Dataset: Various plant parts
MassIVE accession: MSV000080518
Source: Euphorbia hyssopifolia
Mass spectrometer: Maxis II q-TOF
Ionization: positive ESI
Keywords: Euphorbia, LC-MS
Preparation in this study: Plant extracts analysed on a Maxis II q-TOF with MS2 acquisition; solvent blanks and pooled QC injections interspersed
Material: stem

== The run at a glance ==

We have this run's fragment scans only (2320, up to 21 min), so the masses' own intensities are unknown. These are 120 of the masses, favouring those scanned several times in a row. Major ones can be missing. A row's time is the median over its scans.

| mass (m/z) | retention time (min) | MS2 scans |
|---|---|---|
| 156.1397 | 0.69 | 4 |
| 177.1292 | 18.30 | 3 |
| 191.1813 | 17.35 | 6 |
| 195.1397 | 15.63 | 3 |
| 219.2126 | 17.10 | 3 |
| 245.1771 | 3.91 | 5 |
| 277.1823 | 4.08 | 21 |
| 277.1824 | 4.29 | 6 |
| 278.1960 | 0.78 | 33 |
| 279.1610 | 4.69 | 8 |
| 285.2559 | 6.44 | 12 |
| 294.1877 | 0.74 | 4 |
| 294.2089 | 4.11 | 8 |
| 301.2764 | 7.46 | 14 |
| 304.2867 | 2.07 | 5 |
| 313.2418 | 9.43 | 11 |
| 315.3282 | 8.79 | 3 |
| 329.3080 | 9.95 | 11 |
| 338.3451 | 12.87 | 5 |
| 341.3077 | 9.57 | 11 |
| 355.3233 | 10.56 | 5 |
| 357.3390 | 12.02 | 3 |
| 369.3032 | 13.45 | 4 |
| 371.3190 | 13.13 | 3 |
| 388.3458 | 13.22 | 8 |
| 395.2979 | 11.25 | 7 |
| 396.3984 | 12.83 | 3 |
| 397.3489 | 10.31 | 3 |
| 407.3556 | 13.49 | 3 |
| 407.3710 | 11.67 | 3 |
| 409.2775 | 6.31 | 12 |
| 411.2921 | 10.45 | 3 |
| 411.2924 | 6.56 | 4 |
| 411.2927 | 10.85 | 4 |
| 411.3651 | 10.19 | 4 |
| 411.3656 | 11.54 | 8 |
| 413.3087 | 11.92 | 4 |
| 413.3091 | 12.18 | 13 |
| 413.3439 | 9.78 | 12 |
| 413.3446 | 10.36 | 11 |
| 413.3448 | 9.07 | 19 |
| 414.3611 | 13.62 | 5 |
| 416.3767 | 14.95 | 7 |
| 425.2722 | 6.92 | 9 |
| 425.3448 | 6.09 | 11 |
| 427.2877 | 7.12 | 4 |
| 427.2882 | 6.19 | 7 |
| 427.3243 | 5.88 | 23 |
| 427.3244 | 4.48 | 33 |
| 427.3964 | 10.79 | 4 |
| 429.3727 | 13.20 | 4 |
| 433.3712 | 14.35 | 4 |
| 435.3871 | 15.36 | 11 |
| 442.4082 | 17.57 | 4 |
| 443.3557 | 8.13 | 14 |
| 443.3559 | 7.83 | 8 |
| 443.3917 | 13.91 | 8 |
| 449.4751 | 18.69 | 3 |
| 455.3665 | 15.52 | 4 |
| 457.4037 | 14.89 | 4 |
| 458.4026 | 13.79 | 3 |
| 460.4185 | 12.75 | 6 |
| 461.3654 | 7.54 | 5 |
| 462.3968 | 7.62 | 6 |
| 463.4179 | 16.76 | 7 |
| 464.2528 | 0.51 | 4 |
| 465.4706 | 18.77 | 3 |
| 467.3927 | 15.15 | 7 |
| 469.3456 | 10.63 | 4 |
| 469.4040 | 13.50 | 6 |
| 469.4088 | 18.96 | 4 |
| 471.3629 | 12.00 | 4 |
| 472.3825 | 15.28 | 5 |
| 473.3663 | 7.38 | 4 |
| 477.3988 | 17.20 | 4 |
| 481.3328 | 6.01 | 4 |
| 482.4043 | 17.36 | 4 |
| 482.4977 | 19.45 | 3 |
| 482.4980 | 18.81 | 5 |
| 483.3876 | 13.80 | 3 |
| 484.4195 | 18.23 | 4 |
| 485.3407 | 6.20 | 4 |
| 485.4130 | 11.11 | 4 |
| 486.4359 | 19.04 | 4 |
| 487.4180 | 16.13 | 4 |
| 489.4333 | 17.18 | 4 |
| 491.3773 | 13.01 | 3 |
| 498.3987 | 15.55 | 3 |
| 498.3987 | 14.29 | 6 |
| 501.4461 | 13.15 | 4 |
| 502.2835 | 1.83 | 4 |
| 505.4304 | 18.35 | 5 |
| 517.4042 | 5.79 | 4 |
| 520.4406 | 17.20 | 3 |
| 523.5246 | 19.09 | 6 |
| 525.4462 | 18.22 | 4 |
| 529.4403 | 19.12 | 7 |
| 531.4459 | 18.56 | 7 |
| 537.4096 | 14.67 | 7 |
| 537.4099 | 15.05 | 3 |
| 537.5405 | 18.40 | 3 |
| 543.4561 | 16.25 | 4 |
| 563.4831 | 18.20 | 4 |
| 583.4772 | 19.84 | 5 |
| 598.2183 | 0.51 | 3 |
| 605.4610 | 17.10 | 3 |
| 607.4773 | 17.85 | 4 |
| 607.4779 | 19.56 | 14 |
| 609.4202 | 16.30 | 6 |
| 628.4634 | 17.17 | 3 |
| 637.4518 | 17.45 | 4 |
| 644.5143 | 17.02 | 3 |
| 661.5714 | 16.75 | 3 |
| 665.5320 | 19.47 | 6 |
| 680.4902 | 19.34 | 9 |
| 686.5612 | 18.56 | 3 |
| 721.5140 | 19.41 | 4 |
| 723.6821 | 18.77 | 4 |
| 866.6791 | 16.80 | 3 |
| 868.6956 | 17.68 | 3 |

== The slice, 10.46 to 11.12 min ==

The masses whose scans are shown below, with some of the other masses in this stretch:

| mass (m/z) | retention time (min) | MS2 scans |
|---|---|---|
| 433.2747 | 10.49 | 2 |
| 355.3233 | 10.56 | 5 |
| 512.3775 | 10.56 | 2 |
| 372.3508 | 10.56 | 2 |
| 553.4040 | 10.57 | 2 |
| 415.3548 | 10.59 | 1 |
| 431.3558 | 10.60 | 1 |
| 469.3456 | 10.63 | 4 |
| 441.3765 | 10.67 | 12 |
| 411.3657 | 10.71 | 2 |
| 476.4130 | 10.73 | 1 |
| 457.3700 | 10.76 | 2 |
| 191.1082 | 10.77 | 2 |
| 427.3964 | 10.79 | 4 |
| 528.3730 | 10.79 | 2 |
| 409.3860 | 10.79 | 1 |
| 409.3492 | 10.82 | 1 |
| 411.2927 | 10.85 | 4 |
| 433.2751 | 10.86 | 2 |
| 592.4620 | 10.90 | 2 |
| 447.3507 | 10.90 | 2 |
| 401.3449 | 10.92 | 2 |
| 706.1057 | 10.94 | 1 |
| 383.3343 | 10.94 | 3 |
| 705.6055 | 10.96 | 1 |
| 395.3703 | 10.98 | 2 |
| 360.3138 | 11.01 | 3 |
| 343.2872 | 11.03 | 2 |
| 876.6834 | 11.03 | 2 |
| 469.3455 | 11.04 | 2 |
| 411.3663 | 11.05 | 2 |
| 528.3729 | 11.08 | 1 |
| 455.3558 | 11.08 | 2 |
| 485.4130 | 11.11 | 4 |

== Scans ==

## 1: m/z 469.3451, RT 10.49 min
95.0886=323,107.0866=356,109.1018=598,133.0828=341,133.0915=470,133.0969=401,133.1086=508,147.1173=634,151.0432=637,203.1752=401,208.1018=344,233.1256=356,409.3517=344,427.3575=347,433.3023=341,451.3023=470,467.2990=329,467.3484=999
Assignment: Low-mass fragments fit 133.0969 C5H13N2O2+, 109.1018 C8H13+.

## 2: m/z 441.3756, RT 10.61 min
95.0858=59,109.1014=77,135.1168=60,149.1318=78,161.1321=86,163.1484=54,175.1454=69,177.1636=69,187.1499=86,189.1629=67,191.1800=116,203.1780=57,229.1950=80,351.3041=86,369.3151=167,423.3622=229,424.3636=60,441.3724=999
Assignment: Ion formula C30H49O2+; adduct and structure open. (p = 1.00).
Peak formulas, by exact mass:
- 95.0858: C7H11+
- 109.1014: C8H13+
- 161.1321: C12H17+
- 177.1636: C13H21+
- 189.1629: C14H21+
- 191.1800: C14H23+
- 229.1950: C17H25+
- 351.3041: C26H39+
- 369.3151: C26H41O+
- 423.3622: C30H47O+
- 441.3724: precursor

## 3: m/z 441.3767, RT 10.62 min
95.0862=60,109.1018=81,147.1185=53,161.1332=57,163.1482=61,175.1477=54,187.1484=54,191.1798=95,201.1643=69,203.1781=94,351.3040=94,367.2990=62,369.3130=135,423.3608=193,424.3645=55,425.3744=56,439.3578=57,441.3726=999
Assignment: Ion formula C30H49O2+; adduct and structure open. (p = 1.00).
Peak formulas, by exact mass:
- 95.0862: C7H11+
- 109.1018: C8H13+
- 161.1332: C12H17+
- 175.1477: C13H19+
- 187.1484: C14H19+
- 191.1798: C14H23+
- 201.1643: C15H21+
- 351.3040: C26H39+
- 367.2990: C26H39O+
- 423.3608: C30H47O+
- 441.3726: precursor

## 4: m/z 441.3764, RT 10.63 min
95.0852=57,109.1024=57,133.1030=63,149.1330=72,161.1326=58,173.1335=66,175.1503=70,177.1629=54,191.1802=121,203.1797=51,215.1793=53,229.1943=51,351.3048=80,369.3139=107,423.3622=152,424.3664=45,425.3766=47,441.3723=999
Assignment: Ion formula C30H49O2+; adduct and structure open. (p = 1.00). Class: Prenol lipids.
Peak formulas, by exact mass:
- 95.0852: C7H11+
- 161.1326: C12H17+
- 177.1629: C13H21+
- 191.1802: C14H23+
- 215.1793: C16H23+
- 229.1943: C17H25+
- 351.3048: C26H39+
- 369.3139: C26H41O+
- 423.3622: C30H47O+
- 441.3723: precursor

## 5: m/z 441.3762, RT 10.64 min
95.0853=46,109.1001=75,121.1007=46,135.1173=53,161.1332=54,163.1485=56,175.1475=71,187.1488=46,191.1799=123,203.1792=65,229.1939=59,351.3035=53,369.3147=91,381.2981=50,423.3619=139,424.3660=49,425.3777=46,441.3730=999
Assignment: Ion formula C30H49O2+; adduct and structure open. (p = 1.00).
Peak formulas, by exact mass:
- 95.0853: C7H11+
- 161.1332: C12H17+
- 175.1475: C13H19+
- 187.1488: C14H19+
- 191.1799: C14H23+
- 351.3035: C26H39+
- 369.3147: C26H41O+
- 423.3619: C30H47O+
- 441.3730: precursor

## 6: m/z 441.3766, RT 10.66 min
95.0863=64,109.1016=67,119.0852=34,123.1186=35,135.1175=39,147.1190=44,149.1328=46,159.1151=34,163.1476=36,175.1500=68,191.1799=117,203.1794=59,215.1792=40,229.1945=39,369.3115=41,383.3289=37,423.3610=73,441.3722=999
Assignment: Ion formula C30H49O2+; adduct and structure open. (p = 1.00).
Peak formulas, by exact mass:
- 95.0863: C7H11+
- 109.1016: C8H13+
- 119.0852: C9H11+
- 191.1799: C14H23+
- 215.1792: C16H23+
- 229.1945: C17H25+
- 383.3289: C27H43O+
- 423.3610: C30H47O+
- 441.3722: precursor

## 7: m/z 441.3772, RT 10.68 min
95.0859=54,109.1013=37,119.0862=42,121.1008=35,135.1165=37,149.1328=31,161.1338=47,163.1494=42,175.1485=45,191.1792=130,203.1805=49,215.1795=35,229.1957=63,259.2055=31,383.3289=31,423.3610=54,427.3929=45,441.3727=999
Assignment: Ion formula C30H49O2+; adduct and structure open. (p = 1.00). Class: Prenol lipids.
Peak formulas, by exact mass:
- 95.0859: C7H11+
- 109.1013: C8H13+
- 119.0862: C9H11+
- 175.1485: C13H19+
- 191.1792: C14H23+
- 215.1795: C16H23+
- 229.1957: C17H25+
- 259.2055: C18H27O+
- 383.3289: C27H43O+
- 423.3610: C30H47O+
- 441.3727: precursor

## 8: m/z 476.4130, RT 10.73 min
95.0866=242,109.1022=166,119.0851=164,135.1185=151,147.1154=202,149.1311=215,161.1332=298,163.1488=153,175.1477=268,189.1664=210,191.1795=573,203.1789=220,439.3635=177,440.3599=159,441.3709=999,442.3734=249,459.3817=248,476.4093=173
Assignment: Likely formula C30H50O3 ([M+NH4]+, ion C30H54NO3+). (p = 0.95).
Peak formulas, by exact mass:
- 119.0851: C9H11+
- 161.1332: C12H17+
- 175.1477: C13H19+
- 191.1795: C14H23+
- 441.3709: C30H49O2+
- 459.3817: C30H51O3+
- 476.4093: precursor

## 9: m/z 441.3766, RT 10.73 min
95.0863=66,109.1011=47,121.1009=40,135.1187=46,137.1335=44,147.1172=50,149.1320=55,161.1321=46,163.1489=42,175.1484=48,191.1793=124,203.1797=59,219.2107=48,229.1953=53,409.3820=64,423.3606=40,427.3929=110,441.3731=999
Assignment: Ion formula C30H49O2+; adduct and structure open. (p = 1.00).
Peak formulas, by exact mass:
- 95.0863: C7H11+
- 109.1011: C8H13+
- 161.1321: C12H17+
- 175.1484: C13H19+
- 191.1793: C14H23+
- 219.2107: C16H27+
- 229.1953: C17H25+
- 423.3606: C30H47O+
- 441.3731: precursor

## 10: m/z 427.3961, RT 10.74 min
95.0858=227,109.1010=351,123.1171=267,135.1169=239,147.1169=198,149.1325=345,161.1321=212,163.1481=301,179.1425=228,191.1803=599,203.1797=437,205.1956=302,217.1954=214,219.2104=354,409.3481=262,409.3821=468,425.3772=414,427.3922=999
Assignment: Ion formula C30H51O+; adduct and structure open. (p = 1.00). Class: Prenol lipids.
Peak formulas, by exact mass:
- 95.0858: C7H11+
- 109.1010: C8H13+
- 161.1321: C12H17+
- 179.1425: C12H19O+
- 191.1803: C14H23+
- 205.1956: C15H25+
- 217.1954: C16H25+
- 219.2104: C16H27+
- 409.3821: C30H49+
- 427.3922: precursor

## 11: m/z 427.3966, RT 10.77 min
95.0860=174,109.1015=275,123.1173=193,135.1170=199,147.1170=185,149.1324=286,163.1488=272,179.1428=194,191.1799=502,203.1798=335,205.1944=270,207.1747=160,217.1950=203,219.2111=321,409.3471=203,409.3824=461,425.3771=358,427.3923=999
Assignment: Ion formula C30H51O+; adduct and structure open. (p = 1.00). Class: Prenol lipids.
Peak formulas, by exact mass:
- 95.0860: C7H11+
- 109.1015: C8H13+
- 179.1428: C12H19O+
- 191.1799: C14H23+
- 205.1944: C15H25+
- 207.1747: C14H23O+
- 217.1950: C16H25+
- 219.2111: C16H27+
- 409.3824: C30H49+
- 427.3923: precursor

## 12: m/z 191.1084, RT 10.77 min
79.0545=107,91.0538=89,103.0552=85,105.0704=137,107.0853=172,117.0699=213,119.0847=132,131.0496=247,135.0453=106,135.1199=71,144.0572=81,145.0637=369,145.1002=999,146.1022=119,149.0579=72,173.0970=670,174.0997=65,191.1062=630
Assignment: Ion formula C12H15O2+; adduct and structure open. Possibly formed in the source. (p = 0.94).
Peak formulas, by exact mass:
- 79.0545: C6H7+
- 91.0538: C7H7+
- 105.0704: C8H9+
- 107.0853: C8H11+
- 117.0699: C9H9+
- 119.0847: C9H11+
- 131.0496: C9H7O+
- 145.1002: C11H13+
- 173.0970: C12H13O+
- 191.1062: precursor

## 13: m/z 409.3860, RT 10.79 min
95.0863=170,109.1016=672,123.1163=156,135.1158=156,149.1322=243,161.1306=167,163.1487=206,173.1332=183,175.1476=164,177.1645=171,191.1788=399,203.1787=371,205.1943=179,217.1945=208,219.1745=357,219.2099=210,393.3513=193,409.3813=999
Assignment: Ion formula C30H49+; adduct and structure open. (p = 1.00).
Peak formulas, by exact mass:
- 95.0863: C7H11+
- 109.1016: C8H13+
- 173.1332: C13H17+
- 175.1476: C13H19+
- 177.1645: C13H21+
- 191.1788: C14H23+
- 205.1943: C15H25+
- 217.1945: C16H25+
- 219.2099: C16H27+
- 393.3513: C29H45+
- 409.3813: precursor
Ranked candidates:
- beta-amyrin, CC1(C)CCC2(C)CCC3(C)C(=CCC4C5(C)CCC(O)C(C)(C)C5CCC43C)C2C1 as [M+H-H2O]+, p=7%
- Dammarenediol II, CC(C)=CCCC(C)(O)C1CCC2(C)C1CCC1C3(C)CCC(O)C(C)(C)C3CCC12C as [M+H-2H2O]+, p=6%
- not listed, p=87%

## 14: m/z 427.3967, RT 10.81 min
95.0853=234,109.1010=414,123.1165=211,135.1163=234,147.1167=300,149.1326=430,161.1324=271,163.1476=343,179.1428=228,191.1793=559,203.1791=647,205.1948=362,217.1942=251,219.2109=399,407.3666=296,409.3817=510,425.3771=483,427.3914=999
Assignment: Ion formula C30H51O+; adduct and structure open. (p = 1.00).
Peak formulas, by exact mass:
- 95.0853: C7H11+
- 109.1010: C8H13+
- 161.1324: C12H17+
- 179.1428: C12H19O+
- 191.1793: C14H23+
- 205.1948: C15H25+
- 217.1942: C16H25+
- 219.2109: C16H27+
- 409.3817: C30H49+
- 427.3914: precursor

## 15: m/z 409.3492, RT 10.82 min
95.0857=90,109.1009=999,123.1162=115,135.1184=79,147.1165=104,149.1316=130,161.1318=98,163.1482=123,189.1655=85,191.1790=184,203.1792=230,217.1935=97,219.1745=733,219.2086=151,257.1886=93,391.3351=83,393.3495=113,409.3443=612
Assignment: Tentative composition C29H45O+. This ion alone may not settle the call. (p = 0.85).
Peak formulas, by exact mass:
- 95.0857: C7H11+
- 109.1009: C8H13+
- 161.1318: C12H17+
- 191.1790: C14H23+
- 219.1745: C15H23O+
- 391.3351: C29H43+
- 409.3443: precursor

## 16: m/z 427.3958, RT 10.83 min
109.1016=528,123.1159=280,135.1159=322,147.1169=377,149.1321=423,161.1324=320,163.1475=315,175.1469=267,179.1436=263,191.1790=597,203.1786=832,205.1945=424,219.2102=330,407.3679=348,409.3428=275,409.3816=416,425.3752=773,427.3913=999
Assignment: Likely formula C30H50O ([M+H]+, ion C30H51O+). (p = 0.94). Class: Prenol lipids.
Peak formulas, by exact mass:
- 109.1016: C8H13+
- 161.1324: C12H17+
- 179.1436: C12H19O+
- 191.1790: C14H23+
- 205.1945: C15H25+
- 219.2102: C16H27+
- 409.3816: C30H49+
- 427.3913: precursor

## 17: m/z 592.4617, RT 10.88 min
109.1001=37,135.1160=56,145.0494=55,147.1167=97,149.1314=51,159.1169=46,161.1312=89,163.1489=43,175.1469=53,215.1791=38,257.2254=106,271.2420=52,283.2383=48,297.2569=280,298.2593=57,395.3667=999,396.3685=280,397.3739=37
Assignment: C35H58O6, [M+NH4]+: Stigmasterol glucoside or an isomer (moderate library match). CCC(C=CC(C)C1CCC2C3CC=C4CC(OC5OC(CO)C(O)C(O)C5O)CCC4(C)C3CCC12C)C(C)C.
Peak formulas, by exact mass:
- 159.1169: C12H15+
- 215.1791: C16H23+
- 257.2254: C19H29+
- 297.2569: C22H33+
- 395.3667: C29H47+

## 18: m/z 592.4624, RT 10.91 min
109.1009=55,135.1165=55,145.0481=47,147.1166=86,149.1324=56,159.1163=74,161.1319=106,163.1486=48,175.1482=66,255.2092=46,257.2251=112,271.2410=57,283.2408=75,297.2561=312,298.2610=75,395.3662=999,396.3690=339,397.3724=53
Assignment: Stigmasterol glucoside, CCC(C=CC(C)C1CCC2C3CC=C4CC(OC5OC(CO)C(O)C(O)C5O)CCC4(C)C3CCC12C)C(C)C or a close isomer (C35H58O6, [M+NH4]+). (p = 1.00).
Peak formulas, by exact mass:
- 109.1009: C8H13+
- 159.1163: C12H15+
- 161.1319: C12H17+
- 175.1482: C13H19+
- 257.2251: C19H29+
- 271.2410: C20H31+
- 283.2408: C21H31+
- 395.3662: C29H47+
Ranked candidates for C35H58O6 [M+NH4]+:
- Stigmasterol glucoside, CCC(C=CC(C)C1CCC2C3CC=C4CC(OC5OC(CO)C(O)C(O)C5O)CCC4(C)C3CCC12C)C(C)C, p=42%
- not listed, p=58%

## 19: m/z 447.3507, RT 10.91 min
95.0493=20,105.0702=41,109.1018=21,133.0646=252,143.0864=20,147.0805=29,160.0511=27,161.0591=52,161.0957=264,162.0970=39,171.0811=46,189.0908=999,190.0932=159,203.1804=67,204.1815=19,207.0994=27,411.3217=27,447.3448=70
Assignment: Tentative composition C28H47O4+. (p = 0.58).
Peak formulas, by exact mass:
- 105.0702: C8H9+
- 133.0646: C9H9O+
- 161.0591: C10H9O2+
- 161.0957: C11H13O+
- 171.0811: C12H11O+
- 189.0908: C12H13O2+
- 447.3448: precursor

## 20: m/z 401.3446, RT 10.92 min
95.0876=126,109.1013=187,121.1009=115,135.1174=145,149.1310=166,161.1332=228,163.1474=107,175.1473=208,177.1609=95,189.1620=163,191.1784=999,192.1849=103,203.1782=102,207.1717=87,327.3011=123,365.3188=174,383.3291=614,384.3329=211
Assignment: Likely formula C27H44O2 ([M+H]+, ion C27H45O2+). This scan alone may not settle the call. (p = 0.78).
Peak formulas, by exact mass:
- 109.1013: C8H13+
- 161.1332: C12H17+
- 175.1473: C13H19+
- 191.1784: C14H23+
- 365.3188: C27H41+
- 383.3291: C27H43O+
Ranked candidates for C27H44O2 [M+H]+:
- CC(=O)C1(C)CCC2C(C)(CCC3(C)C4CC(C)(C)CCC4(C)CCC23C)C1=O, p=6%
- CC12CCC(=O)C1C1CCC3C4(C)CCC(O)C(C)(C)C4CCC3(C)C1(C)CC2, p=4%
- CC(CCCO)C1CCC2(C)C3=CCC4C(C)(C)C(=O)CCC4(C)C3CCC12C, p=4%
- not listed, p=86%

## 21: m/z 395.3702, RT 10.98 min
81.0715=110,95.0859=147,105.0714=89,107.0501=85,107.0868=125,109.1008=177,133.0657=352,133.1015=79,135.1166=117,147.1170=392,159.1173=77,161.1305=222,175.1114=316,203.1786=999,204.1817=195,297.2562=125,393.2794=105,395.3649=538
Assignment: Tentative composition C29H47+. (p = 0.86). Class: Steroids and steroid derivatives. This scan alone may not settle the call.
Peak formulas, by exact mass:
- 95.0859: C7H11+
- 109.1008: C8H13+
- 133.1015: C10H13+
- 159.1173: C12H15+
- 297.2562: C22H33+
- 395.3649: precursor
Ranked candidates:
- Ikshusterol, CCC(CCC(C)C1CCC2C3C(O)C=C4CC(O)CCC4(C)C3CCC12C)C(C)C as [M+H-2H2O]+, p=15%
- Stigmast-4-ene-3,6-diol, CCC(CCC(C)C1CCC2C3CC(O)C4=CC(O)CCC4(C)C3CCC12C)C(C)C as [M+H-2H2O]+, p=4%
- CCC(CCC(C)C1CCC2C3C=CC4=CC=CCC4(C)C3CCC12C)C(C)C as [M+H]+, p=3%
- not listed, p=78%

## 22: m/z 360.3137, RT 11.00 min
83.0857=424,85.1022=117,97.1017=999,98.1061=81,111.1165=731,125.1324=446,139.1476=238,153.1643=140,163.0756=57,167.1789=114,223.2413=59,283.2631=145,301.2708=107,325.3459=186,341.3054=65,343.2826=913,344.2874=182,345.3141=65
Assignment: Likely formula C20H38O4 ([M+NH4]+, ion C20H42NO4+). (p = 0.98).
Peak formulas, by exact mass:
- 83.0857: C6H11+
- 97.1017: C7H13+
- 111.1165: C8H15+
- 125.1324: C9H17+
- 139.1476: C10H19+
- 153.1643: C11H21+
- 167.1789: C12H23+
- 223.2413: C16H31+
- 283.2631: C18H35O2+
- 343.2826: C20H39O4+

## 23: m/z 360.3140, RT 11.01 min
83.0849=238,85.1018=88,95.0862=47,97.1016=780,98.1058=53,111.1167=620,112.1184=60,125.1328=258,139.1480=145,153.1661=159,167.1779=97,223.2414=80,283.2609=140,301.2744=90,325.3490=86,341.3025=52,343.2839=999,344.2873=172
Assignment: Ion formula C20H42NO4+; adduct and structure open. (p = 1.00).
Peak formulas, by exact mass:
- 83.0849: C6H11+
- 85.1018: C6H13+
- 95.0862: C7H11+
- 97.1016: C7H13+
- 111.1167: C8H15+
- 125.1328: C9H17+
- 139.1480: C10H19+
- 223.2414: C16H31+
- 301.2744: C18H37O3+
- 343.2839: C20H39O4+

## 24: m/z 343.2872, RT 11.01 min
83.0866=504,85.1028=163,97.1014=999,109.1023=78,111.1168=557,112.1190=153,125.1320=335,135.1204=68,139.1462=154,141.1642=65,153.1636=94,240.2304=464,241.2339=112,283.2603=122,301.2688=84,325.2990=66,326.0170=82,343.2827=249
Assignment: Comes out with scan 22, and the two masses fit one molecule, C20H38O4, as [M+NH4]+ there and [M+H]+ here. That would make the ion C20H39O4+.
Peak formulas, by exact mass:
- 97.1014: C7H13+
- 111.1168: C8H15+
- 125.1320: C9H17+
- 141.1642: C10H21+
- 153.1636: C11H21+
- 343.2827: precursor

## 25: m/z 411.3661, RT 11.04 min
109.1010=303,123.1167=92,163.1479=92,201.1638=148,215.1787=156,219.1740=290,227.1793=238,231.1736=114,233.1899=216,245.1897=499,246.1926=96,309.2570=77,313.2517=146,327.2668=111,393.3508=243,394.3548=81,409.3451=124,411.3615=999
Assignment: Ion formula C29H47O+; adduct and structure open. (p = 1.00).
Peak formulas, by exact mass:
- 109.1010: C8H13+
- 201.1638: C15H21+
- 215.1787: C16H23+
- 219.1740: C15H23O+
- 227.1793: C17H23+
- 231.1736: C16H23O+
- 233.1899: C16H25O+
- 245.1897: C17H25O+
- 309.2570: C23H33+
- 313.2517: C22H33O+
- 327.2668: C23H35O+
- 393.3508: C29H45+
- 411.3615: precursor

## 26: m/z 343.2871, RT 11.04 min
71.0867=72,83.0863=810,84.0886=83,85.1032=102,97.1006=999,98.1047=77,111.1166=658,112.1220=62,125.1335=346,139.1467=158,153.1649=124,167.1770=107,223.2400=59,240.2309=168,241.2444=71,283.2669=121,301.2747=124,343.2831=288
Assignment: Elutes with scan 22, and together they fit one molecule, C20H38O4, as [M+NH4]+ there and [M+H]+ here. That would make the ion C20H39O4+.
Peak formulas, by exact mass:
- 83.0863: C6H11+
- 97.1006: C7H13+
- 111.1166: C8H15+
- 301.2747: C18H37O3+
- 343.2831: precursor

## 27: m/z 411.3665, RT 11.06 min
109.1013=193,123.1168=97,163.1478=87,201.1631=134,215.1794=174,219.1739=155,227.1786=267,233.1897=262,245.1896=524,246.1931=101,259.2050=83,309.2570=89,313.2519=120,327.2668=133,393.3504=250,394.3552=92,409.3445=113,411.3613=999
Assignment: Ion formula C29H47O+; adduct and structure open. (p = 1.00). Class: Steroids and steroid derivatives.
Peak formulas, by exact mass:
- 109.1013: C8H13+
- 201.1631: C15H21+
- 215.1794: C16H23+
- 219.1739: C15H23O+
- 227.1786: C17H23+
- 233.1897: C16H25O+
- 245.1896: C17H25O+
- 259.2050: C18H27O+
- 309.2570: C23H33+
- 313.2519: C22H33O+
- 327.2668: C23H35O+
- 393.3504: C29H45+
- 411.3613: precursor

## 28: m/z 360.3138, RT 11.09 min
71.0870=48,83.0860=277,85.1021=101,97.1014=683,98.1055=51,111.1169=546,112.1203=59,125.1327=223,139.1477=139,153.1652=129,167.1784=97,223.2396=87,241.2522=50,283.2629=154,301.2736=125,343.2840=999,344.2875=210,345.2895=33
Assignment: Likely formula C20H38O4 ([M+NH4]+, ion C20H42NO4+). (p = 0.98).
Peak formulas, by exact mass:
- 83.0860: C6H11+
- 85.1021: C6H13+
- 97.1014: C7H13+
- 111.1169: C8H15+
- 125.1327: C9H17+
- 139.1477: C10H19+
- 167.1784: C12H23+
- 241.2522: C16H33O+
- 283.2629: C18H35O2+
- 301.2736: C18H37O3+
- 343.2840: C20H39O4+

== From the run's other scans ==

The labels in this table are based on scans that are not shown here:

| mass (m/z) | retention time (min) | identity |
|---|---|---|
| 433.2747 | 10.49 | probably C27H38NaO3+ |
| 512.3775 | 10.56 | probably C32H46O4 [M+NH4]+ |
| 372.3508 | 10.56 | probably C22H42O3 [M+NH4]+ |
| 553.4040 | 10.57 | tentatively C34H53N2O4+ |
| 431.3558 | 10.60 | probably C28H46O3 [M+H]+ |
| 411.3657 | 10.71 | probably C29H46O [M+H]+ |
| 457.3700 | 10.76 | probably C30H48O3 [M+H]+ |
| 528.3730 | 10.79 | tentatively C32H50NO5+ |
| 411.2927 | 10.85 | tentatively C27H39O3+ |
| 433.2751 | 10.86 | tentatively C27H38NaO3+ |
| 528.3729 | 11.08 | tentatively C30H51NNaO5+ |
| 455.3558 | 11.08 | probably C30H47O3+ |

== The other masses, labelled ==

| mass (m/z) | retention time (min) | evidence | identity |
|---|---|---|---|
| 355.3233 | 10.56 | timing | probably [M+H]+ of the molecule that gives 372.3508 (C22H42O3) |
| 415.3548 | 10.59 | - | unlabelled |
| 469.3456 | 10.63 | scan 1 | unlabelled |
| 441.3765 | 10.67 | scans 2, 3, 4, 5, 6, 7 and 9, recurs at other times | C30H49O2+ (perhaps background, or a peak's tail) |
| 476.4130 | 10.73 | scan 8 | probably C30H50O3 [M+NH4]+ |
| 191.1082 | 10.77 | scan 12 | probably C12H15O2+ |
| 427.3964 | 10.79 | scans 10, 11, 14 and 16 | probably C30H50O [M+H]+ |
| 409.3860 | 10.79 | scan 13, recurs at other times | C30H49+ (perhaps background, or a peak's tail) |
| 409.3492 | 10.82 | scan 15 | tentatively C29H45O+ |
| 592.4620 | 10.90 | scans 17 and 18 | Stigmasterol glucoside or an isomer, C35H58O6 [M+NH4]+ |
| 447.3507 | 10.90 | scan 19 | tentatively C28H47O4+ |
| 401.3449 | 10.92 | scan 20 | probably C27H44O2 [M+H]+ |
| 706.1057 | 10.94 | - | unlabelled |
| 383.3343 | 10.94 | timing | probably [M+H-H2O]+ of the molecule that gives 401.3449 (C27H44O2) |
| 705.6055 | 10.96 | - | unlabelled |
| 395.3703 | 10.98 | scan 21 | tentatively C29H47+ |
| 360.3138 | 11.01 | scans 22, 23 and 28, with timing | probably [M+NH4]+ of the molecule that gives 343.2872 (C20H38O4) |
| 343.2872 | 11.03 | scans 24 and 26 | probably C20H38O4 [M+H]+ |
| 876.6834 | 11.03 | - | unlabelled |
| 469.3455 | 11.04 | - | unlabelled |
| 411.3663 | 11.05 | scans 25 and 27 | C29H47O+ |
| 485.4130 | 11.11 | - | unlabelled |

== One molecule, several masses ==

- At 10.56 min, 2 masses probably come from one molecule, C22H42O3: 372.3508 [M+NH4]+ and 355.3233 [M+H]+.
- At 10.92 min, 2 masses probably come from one molecule, C27H44O2: 401.3449 [M+H]+ and 383.3343 [M+H-H2O]+.
- At 11.03 min, 2 masses probably come from one molecule, C20H38O4: 343.2872 [M+H]+ and 360.3138 [M+NH4]+.